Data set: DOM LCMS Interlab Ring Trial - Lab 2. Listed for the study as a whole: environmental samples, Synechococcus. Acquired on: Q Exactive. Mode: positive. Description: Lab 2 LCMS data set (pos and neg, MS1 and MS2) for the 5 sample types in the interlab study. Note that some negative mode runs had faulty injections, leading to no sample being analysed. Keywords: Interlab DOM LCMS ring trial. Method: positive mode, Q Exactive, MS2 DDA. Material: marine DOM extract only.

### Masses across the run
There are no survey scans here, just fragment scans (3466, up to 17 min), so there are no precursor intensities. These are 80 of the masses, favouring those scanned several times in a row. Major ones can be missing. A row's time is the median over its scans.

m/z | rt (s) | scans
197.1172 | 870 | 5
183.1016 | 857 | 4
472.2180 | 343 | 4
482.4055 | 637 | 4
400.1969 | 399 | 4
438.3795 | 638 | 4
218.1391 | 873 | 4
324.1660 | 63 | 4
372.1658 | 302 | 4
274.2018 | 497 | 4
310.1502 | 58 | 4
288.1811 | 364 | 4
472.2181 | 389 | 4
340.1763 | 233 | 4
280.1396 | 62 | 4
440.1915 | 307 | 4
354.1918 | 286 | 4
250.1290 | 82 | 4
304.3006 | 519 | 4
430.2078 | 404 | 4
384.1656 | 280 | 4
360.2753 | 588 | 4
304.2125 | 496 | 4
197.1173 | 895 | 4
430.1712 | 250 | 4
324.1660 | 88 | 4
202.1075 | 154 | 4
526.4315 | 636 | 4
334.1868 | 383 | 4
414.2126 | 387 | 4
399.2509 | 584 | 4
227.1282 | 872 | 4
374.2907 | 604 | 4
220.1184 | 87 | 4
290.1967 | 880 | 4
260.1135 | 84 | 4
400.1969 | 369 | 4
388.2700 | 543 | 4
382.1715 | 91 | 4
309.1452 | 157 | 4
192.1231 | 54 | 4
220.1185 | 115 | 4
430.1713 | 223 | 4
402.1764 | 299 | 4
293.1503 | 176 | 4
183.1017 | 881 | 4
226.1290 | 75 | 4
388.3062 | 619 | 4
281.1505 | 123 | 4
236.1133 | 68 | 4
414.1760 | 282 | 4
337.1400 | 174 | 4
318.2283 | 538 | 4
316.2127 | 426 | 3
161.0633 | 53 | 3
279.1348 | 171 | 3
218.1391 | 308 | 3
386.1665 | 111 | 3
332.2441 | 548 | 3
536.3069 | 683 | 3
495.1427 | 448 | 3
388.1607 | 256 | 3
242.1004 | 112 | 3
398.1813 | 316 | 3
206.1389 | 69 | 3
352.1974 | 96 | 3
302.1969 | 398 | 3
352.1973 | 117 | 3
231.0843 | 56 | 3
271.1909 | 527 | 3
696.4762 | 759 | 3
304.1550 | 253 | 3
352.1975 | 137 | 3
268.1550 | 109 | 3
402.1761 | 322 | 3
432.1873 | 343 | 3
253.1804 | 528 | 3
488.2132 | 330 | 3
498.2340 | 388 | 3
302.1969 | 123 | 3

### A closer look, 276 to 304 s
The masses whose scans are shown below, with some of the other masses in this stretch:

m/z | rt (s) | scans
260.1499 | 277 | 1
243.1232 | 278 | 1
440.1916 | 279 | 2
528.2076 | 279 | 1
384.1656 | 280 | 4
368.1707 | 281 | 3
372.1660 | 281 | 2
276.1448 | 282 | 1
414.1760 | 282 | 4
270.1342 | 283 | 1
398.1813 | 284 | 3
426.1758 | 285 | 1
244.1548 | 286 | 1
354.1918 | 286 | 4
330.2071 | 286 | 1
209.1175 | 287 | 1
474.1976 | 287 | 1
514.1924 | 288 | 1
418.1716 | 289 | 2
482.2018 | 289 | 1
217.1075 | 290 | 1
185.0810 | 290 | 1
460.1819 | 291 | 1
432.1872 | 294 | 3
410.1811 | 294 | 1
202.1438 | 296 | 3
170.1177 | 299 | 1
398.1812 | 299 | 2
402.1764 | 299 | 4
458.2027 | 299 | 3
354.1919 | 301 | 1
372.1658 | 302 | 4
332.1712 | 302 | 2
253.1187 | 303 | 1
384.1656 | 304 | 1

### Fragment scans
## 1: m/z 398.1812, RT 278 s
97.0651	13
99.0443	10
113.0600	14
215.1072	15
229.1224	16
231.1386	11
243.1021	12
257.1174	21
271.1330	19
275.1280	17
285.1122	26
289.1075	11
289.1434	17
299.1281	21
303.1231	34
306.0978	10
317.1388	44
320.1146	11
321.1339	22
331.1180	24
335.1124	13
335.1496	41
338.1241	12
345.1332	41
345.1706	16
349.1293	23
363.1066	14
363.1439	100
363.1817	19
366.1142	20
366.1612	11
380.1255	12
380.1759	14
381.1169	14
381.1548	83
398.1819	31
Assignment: Ion C19H28NO8+, likely [M+NH4]+ of C19H24O8; structure open. (p = 0.97).
Assigned peaks:
97.0651 C6H9O+
99.0443 C5H7O2+
113.0600 C6H9O2+
215.1072 C14H15O2+
229.1224 C15H17O2+
231.1386 C15H19O2+
257.1174 C16H17O3+
271.1330 C17H19O3+
275.1280 C16H19O4+
285.1122 C17H17O4+
289.1075 C16H17O5+
289.1434 C17H21O4+
299.1281 C18H19O4+
303.1231 C17H19O5+
317.1388 C18H21O5+
321.1339 C17H21O6+ loss of C2H7NO2
331.1180 C18H19O6+
335.1124 C17H19O7+
335.1496 C18H23O6+ loss of CH5NO2
338.1241 C16H20NO7+ loss of C3H8O
345.1332 C19H21O6+ loss of 2 H2O + NH3
349.1293 C18H21O7+
363.1439 C19H23O7+ loss of H2O + NH3
381.1548 C19H25O8+ loss of NH3
398.1819 C19H28NO8+ (precursor)

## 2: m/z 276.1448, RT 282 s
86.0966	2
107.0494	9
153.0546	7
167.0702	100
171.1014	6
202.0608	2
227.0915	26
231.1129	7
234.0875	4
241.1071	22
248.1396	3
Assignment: Ion C12H22NO6+, likely [M+NH4]+ of C12H18O6; structure open. (p = 0.99).
Assigned peaks:
107.0494 C7H7O+
167.0702 C9H11O3+
171.1014 C9H15O3+
227.0915 C11H15O5+
241.1071 C12H17O5+ loss of H2O + NH3

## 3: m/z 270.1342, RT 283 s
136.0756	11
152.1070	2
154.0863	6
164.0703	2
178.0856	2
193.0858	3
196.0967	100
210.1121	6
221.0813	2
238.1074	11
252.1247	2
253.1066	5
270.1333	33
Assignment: Composition C13H20NO5+; not identified further. (p = 1.00).
Assigned peaks:
136.0756 C8H10NO+
154.0863 C8H12NO2+
196.0967 C10H14NO3+ loss of C3H6O2
210.1121 C11H16NO3+ loss of C2H4O2
238.1074 C12H16NO4+ loss of CH4O
253.1066 C13H17O5+ loss of NH3
270.1333 C13H20NO5+ (precursor)

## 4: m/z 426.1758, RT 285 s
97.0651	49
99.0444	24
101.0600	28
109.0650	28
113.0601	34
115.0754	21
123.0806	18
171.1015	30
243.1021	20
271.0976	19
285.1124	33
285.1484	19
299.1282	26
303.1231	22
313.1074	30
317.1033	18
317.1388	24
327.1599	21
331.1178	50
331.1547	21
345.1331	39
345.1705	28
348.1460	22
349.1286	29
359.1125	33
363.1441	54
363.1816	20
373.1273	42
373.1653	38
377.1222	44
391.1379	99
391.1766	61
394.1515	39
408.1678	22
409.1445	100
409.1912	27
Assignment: Ion C20H28NO9+, likely [M+NH4]+ of C20H24O9; structure open. (p = 0.94).
Assigned peaks:
97.0651 C6H9O+
99.0444 C5H7O2+
101.0600 C5H9O2+
109.0650 C7H9O+
113.0601 C6H9O2+
115.0754 C6H11O2+
171.1015 C9H15O3+
243.1021 C15H15O3+
285.1124 C17H17O4+
285.1484 C18H21O3+
299.1282 C18H19O4+
303.1231 C17H19O5+
313.1074 C18H17O5+
317.1033 C17H17O6+
317.1388 C18H21O5+
331.1178 C18H19O6+
331.1547 C19H23O5+ loss of CH5NO4
345.1331 C19H21O6+
349.1286 C18H21O7+ loss of C2H7NO2
359.1125 C19H19O7+
363.1441 C19H23O7+ loss of CH5NO2
373.1273 C20H21O7+ loss of 2 H2O + NH3
377.1222 C19H21O8+
391.1379 C20H23O8+ loss of H2O + NH3

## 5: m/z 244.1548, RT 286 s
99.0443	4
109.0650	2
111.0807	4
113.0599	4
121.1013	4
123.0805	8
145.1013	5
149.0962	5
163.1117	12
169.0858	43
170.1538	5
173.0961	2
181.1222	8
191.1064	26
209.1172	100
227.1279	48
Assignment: Composition C12H22NO4+; not identified further. (p = 1.00).
Assigned peaks:
113.0599 C6H9O2+
145.1013 C11H13+
149.0962 C10H13O+
163.1117 C11H15O+
169.0858 C9H13O3+ loss of C3H9NO
170.1538 C10H20NO+ loss of C2H2O3
181.1222 C11H17O2+ loss of CH5NO2
191.1064 C12H15O2+ loss of 2 H2O + NH3
209.1172 C12H17O3+ loss of H2O + NH3
227.1279 C12H19O4+ loss of NH3

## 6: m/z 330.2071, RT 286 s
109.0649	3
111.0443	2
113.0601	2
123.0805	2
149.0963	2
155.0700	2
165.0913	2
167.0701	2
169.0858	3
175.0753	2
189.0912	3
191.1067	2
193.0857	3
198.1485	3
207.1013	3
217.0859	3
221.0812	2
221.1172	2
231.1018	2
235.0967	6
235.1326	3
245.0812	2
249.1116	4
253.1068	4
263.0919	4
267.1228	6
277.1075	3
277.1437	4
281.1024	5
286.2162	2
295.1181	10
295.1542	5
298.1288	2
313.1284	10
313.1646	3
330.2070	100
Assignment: Best ion formula, uncertain: C20H28NO3+.

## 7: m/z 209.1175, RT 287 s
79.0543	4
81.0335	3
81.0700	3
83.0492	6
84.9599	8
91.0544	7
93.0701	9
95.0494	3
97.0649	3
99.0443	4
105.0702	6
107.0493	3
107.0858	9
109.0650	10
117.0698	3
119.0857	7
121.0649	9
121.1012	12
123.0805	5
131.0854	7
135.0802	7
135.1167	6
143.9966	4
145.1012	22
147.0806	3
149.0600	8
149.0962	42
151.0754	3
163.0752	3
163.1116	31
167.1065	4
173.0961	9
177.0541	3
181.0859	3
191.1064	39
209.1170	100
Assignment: Composition C12H17O3+; not identified further. (p = 1.00).
Assigned peaks:
79.0543 C6H7+
81.0335 C5H5O+
81.0700 C6H9+
83.0492 C5H7O+
91.0544 C7H7+
93.0701 C7H9+
95.0494 C6H7O+
97.0649 C6H9O+
99.0443 C5H7O2+
105.0702 C8H9+
107.0493 C7H7O+
107.0858 C8H11+
109.0650 C7H9O+
117.0698 C9H9+ loss of C3H8O3
119.0857 C9H11+ loss of C3H6O3
121.0649 C8H9O+ loss of C4H8O2
131.0854 C10H11+ loss of C2H6O3
135.0802 C9H11O+ loss of C3H6O2
135.1167 C10H15+ loss of C2H2O3
145.1012 C11H13+ loss of CH2O2 + H2O
147.0806 C10H11O+ loss of C2H6O2
149.0600 C9H9O2+ loss of C3H8O
149.0962 C10H13O+ loss of C2H4O2
151.0754 C9H11O2+ loss of C3H6O
163.0752 C10H11O2+ loss of C2H6O
163.1116 C11H15O+ loss of CH2O2
167.1065 C10H15O2+ loss of C2H2O
173.0961 C12H13O+ loss of 2 H2O
181.0859 C10H13O3+ loss of C2H4
191.1064 C12H15O2+ loss of H2O
209.1170 C12H17O3+ (precursor)

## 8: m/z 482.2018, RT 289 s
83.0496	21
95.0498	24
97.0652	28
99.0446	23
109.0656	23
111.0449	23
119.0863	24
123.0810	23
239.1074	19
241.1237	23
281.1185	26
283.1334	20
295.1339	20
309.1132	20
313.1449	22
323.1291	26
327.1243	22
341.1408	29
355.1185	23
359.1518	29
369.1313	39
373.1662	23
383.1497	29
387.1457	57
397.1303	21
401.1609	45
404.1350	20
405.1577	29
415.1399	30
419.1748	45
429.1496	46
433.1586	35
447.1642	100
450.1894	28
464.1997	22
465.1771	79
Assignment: Best ion formula, uncertain: C23H32NO10+. This scan alone may not settle the call. (p = 0.62).
Assigned peaks:
83.0496 C5H7O+
95.0498 C6H7O+
97.0652 C6H9O+
99.0446 C5H7O2+
109.0656 C7H9O+
111.0449 C6H7O2+
119.0863 C9H11+
239.1074 C16H15O2+
283.1334 C18H19O3+
313.1449 C19H21O4+
323.1291 C20H19O4+
355.1185 C20H19O6+
373.1662 C21H25O6+
383.1497 C22H23O6+
401.1609 C22H25O7+
404.1350 C20H22NO8+
415.1399 C22H23O8+
447.1642 C23H27O9+ loss of H2O + NH3
465.1771 C23H29O10+ loss of NH3

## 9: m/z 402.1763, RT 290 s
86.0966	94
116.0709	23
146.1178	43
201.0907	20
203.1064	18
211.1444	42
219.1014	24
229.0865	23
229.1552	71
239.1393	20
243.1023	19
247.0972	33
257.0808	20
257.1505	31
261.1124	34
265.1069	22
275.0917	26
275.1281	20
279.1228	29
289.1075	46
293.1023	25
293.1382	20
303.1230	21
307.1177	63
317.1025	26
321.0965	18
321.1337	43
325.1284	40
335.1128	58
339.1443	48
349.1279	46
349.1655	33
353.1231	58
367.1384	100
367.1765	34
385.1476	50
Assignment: Composition C18H28NO9+; not identified further. (p = 0.99).
Assigned peaks:
201.0907 C13H13O2+
203.1064 C13H15O2+
219.1014 C13H15O3+
243.1023 C15H15O3+
257.0808 C15H13O4+
261.1124 C15H17O4+
265.1069 C14H17O5+
275.0917 C15H15O5+
275.1281 C16H19O4+
279.1228 C15H19O5+
289.1075 C16H17O5+
293.1023 C15H17O6+
293.1382 C16H21O5+
303.1230 C17H19O5+
307.1177 C16H19O6+
317.1025 C17H17O6+
321.0965 C16H17O7+
321.1337 C17H21O6+
325.1284 C16H21O7+ loss of C2H7NO2
335.1128 C17H19O7+
339.1443 C17H23O7+ loss of CH5NO2
349.1279 C18H21O7+ loss of 2 H2O + NH3
353.1231 C17H21O8+
367.1384 C18H23O8+ loss of H2O + NH3

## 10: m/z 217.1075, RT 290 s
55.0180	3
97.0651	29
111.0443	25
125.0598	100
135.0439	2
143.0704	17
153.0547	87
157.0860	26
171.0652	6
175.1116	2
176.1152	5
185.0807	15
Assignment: Ion C10H17O5+, likely [M+H]+ of C10H16O5; structure open. (p = 0.99).
Assigned peaks:
97.0651 C6H9O+
111.0443 C6H7O2+
125.0598 C7H9O2+ loss of C3H8O3
143.0704 C7H11O3+ loss of C3H6O2
153.0547 C8H9O3+
157.0860 C8H13O3+ loss of C2H4O2
171.0652 C8H11O4+ loss of C2H6O
185.0807 C9H13O4+ loss of CH4O
Candidates for C10H16O5 [M+H]+, with the chance of each:
dimethyl 4-oxooctanedioate, COC(=O)CCCC(=O)CCC(=O)OC: 0.06
dimethyl 3-acetylhexanedioate, COC(=O)CCC(CC(=O)OC)C(C)=O: 0.04
not listed: 0.90

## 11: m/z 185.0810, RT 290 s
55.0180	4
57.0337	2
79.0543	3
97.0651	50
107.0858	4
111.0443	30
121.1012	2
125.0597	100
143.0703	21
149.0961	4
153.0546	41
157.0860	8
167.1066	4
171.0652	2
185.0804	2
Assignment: Composition C9H13O4+; not identified further. (p = 1.00).
Assigned peaks:
97.0651 C6H9O+ loss of C3H4O3
111.0443 C6H7O2+ loss of C3H6O2
125.0597 C7H9O2+ loss of C2H4O2
143.0703 C7H11O3+ loss of C2H2O
153.0546 C8H9O3+ loss of CH4O
157.0860 C8H13O3+ loss of CO
185.0804 C9H13O4+ (precursor)

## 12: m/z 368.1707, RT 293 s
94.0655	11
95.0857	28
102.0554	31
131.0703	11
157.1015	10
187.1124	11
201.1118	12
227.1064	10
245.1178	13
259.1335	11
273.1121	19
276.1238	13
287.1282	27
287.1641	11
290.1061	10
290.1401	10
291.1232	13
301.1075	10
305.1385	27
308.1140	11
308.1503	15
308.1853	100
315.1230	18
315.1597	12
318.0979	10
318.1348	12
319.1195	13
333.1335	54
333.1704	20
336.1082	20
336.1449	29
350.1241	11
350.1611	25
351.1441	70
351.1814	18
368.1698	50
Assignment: Composition C18H26NO7+; not identified further. This scan alone may not settle the call. (p = 0.98).
Assigned peaks:
95.0857 C7H11+
131.0703 C6H11O3+
157.1015 C12H13+
187.1124 C13H15O+
201.1118 C10H17O4+
227.1064 C15H15O2+
245.1178 C15H17O3+
259.1335 C16H19O3+
273.1121 C16H17O4+
276.1238 C15H18NO4+ loss of C3H8O3
287.1282 C17H19O4+
291.1232 C16H19O5+ loss of C2H7NO2
301.1075 C17H17O5+
305.1385 C17H21O5+ loss of CH5NO2
308.1140 C15H18NO6+ loss of C3H8O
308.1503 C16H22NO5+ loss of C2H4O2
315.1230 C18H19O5+ loss of 2 H2O + NH3
318.1348 C17H20NO5+
333.1335 C18H21O6+ loss of H2O + NH3
336.1449 C17H22NO6+ loss of CH4O
350.1611 C18H24NO6+ loss of H2O
351.1441 C18H23O7+ loss of NH3
368.1698 C18H26NO7+ (precursor)

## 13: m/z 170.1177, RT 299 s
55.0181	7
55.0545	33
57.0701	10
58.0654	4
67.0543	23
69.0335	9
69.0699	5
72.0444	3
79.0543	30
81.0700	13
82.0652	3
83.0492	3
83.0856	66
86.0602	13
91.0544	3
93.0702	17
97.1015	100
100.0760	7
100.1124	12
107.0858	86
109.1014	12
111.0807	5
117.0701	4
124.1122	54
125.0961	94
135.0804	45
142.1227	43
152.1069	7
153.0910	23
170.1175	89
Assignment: Composition C9H16NO2+; not identified further. May be an in-source fragment. (p = 1.00).
Assigned peaks:
55.0181 C3H3O+
55.0545 C4H7+
57.0701 C4H9+
58.0654 C3H8N+
67.0543 C5H7+
69.0335 C4H5O+
69.0699 C5H9+
79.0543 C6H7+ loss of C3H9NO2
81.0700 C6H9+ loss of C3H7NO2
83.0856 C6H11+ loss of C3H5NO2
86.0602 C4H8NO+ loss of C5H8O
93.0702 C7H9+ loss of C2H7NO2
97.1015 C7H13+ loss of C2H3NO2
100.0760 C5H10NO+ loss of C4H6O
100.1124 C6H14N+ loss of C3H2O2
107.0858 C8H11+ loss of CH5NO2
109.1014 C8H13+ loss of CH3NO2
111.0807 C7H11O+ loss of C2H5NO
117.0701 C9H9+ loss of 2 H2O + NH3
124.1122 C8H14N+ loss of CH2O2
125.0961 C8H13O+ loss of CH3NO
135.0804 C9H11O+ loss of H2O + NH3
142.1227 C8H16NO+ loss of CO
152.1069 C9H14NO+ loss of H2O
153.0910 C9H13O2+ loss of NH3
170.1175 C9H16NO2+ (precursor)

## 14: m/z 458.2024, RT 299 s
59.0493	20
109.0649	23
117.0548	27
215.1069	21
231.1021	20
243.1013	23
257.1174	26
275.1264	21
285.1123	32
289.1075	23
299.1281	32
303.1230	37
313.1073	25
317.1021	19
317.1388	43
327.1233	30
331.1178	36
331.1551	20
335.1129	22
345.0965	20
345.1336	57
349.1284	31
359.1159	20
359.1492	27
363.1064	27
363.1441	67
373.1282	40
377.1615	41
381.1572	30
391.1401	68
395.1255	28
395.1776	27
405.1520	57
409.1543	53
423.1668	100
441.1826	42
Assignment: Composition C21H32NO10+; not identified further. (p = 0.99).
Assigned peaks:
59.0493 C3H7O+
109.0649 C7H9O+
117.0548 C5H9O3+
215.1069 C14H15O2+
231.1021 C14H15O3+
243.1013 C15H15O3+
299.1281 C18H19O4+
313.1073 C18H17O5+
317.1388 C18H21O5+
327.1233 C19H19O5+
331.1178 C18H19O6+
331.1551 C19H23O5+
345.0965 C18H17O7+
345.1336 C19H21O6+
349.1284 C18H21O7+
359.1492 C20H23O6+
363.1064 C18H19O8+
363.1441 C19H23O7+
373.1282 C20H21O7+
391.1401 C20H23O8+
423.1668 C21H27O9+ loss of H2O + NH3

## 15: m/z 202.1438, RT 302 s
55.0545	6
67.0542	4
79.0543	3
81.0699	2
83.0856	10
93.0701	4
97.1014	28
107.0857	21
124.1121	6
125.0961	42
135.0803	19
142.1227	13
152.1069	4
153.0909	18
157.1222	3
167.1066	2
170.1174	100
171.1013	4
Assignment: Composition C10H20NO3+; not identified further. (p = 1.00).
Assigned peaks:
55.0545 C4H7+
83.0856 C6H11+
97.1014 C7H13+
107.0857 C8H11+
124.1121 C8H14N+ loss of C2H6O3
125.0961 C8H13O+ loss of C2H7NO2
135.0803 C9H11O+
142.1227 C8H16NO+ loss of C2H4O2
153.0909 C9H13O2+
170.1174 C9H16NO2+ loss of CH4O

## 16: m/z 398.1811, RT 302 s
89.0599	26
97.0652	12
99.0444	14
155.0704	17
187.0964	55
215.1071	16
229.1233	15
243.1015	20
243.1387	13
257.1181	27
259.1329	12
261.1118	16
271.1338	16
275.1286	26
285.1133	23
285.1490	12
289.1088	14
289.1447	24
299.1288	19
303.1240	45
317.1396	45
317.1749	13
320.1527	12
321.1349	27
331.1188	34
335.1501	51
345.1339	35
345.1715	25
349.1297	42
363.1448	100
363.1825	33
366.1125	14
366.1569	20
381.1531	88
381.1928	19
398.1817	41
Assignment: Ion C19H28NO8+, likely [M+NH4]+ of C19H24O8; structure open. (p = 0.95).
Assigned peaks:
89.0599 C4H9O2+
97.0652 C6H9O+
99.0444 C5H7O2+
155.0704 C8H11O3+
187.0964 C9H15O4+
215.1071 C14H15O2+
229.1233 C15H17O2+
243.1387 C16H19O2+
257.1181 C16H17O3+
259.1329 C16H19O3+
261.1118 C15H17O4+
271.1338 C17H19O3+
275.1286 C16H19O4+
285.1133 C17H17O4+
285.1490 C18H21O3+
289.1447 C17H21O4+
299.1288 C18H19O4+
303.1240 C17H19O5+
317.1396 C18H21O5+
331.1188 C18H19O6+
335.1501 C18H23O6+ loss of CH5NO2
345.1339 C19H21O6+ loss of 2 H2O + NH3
349.1297 C18H21O7+
363.1448 C19H23O7+ loss of H2O + NH3
381.1531 C19H25O8+ loss of NH3
398.1817 C19H28NO8+ (precursor)

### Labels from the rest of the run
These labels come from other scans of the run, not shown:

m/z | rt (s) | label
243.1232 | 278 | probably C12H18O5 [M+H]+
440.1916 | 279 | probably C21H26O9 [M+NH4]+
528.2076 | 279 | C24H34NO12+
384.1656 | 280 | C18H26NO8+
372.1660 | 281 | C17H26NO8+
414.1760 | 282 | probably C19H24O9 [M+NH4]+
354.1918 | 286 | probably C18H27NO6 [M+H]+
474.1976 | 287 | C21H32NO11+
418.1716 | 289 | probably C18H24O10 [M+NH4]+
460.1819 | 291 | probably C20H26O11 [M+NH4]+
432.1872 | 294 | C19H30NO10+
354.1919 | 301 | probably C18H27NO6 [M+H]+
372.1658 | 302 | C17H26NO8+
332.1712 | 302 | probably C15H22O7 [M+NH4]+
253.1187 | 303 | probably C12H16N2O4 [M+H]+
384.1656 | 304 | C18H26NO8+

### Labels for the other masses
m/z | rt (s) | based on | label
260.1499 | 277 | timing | probably [M+NH4]+ of the molecule that gives 243.1232 (C12H18O5)
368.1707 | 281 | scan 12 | probably C18H26NO7+
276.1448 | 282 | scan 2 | probably C12H18O6 [M+NH4]+
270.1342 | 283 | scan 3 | C13H20NO5+
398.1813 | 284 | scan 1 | probably C19H24O8 [M+NH4]+
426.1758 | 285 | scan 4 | probably C20H24O9 [M+NH4]+
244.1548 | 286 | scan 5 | C12H22NO4+
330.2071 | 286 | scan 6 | tentatively C20H28NO3+
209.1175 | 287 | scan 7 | C12H17O3+
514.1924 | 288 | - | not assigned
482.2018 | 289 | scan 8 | tentatively C23H32NO10+
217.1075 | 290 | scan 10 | probably C10H16O5 [M+H]+
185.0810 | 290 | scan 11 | C9H13O4+
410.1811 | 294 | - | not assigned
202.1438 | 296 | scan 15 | C10H20NO3+
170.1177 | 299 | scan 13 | C9H16NO2+
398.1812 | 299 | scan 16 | probably C19H24O8 [M+NH4]+
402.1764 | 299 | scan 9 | C18H28NO9+
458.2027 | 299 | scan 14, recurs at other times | C21H32NO10+ (perhaps background, or a peak's tail)

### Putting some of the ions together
- At 278 s, 2 masses probably come from one molecule, C12H18O5: 243.1232 [M+H]+ and 260.1499 [M+NH4]+.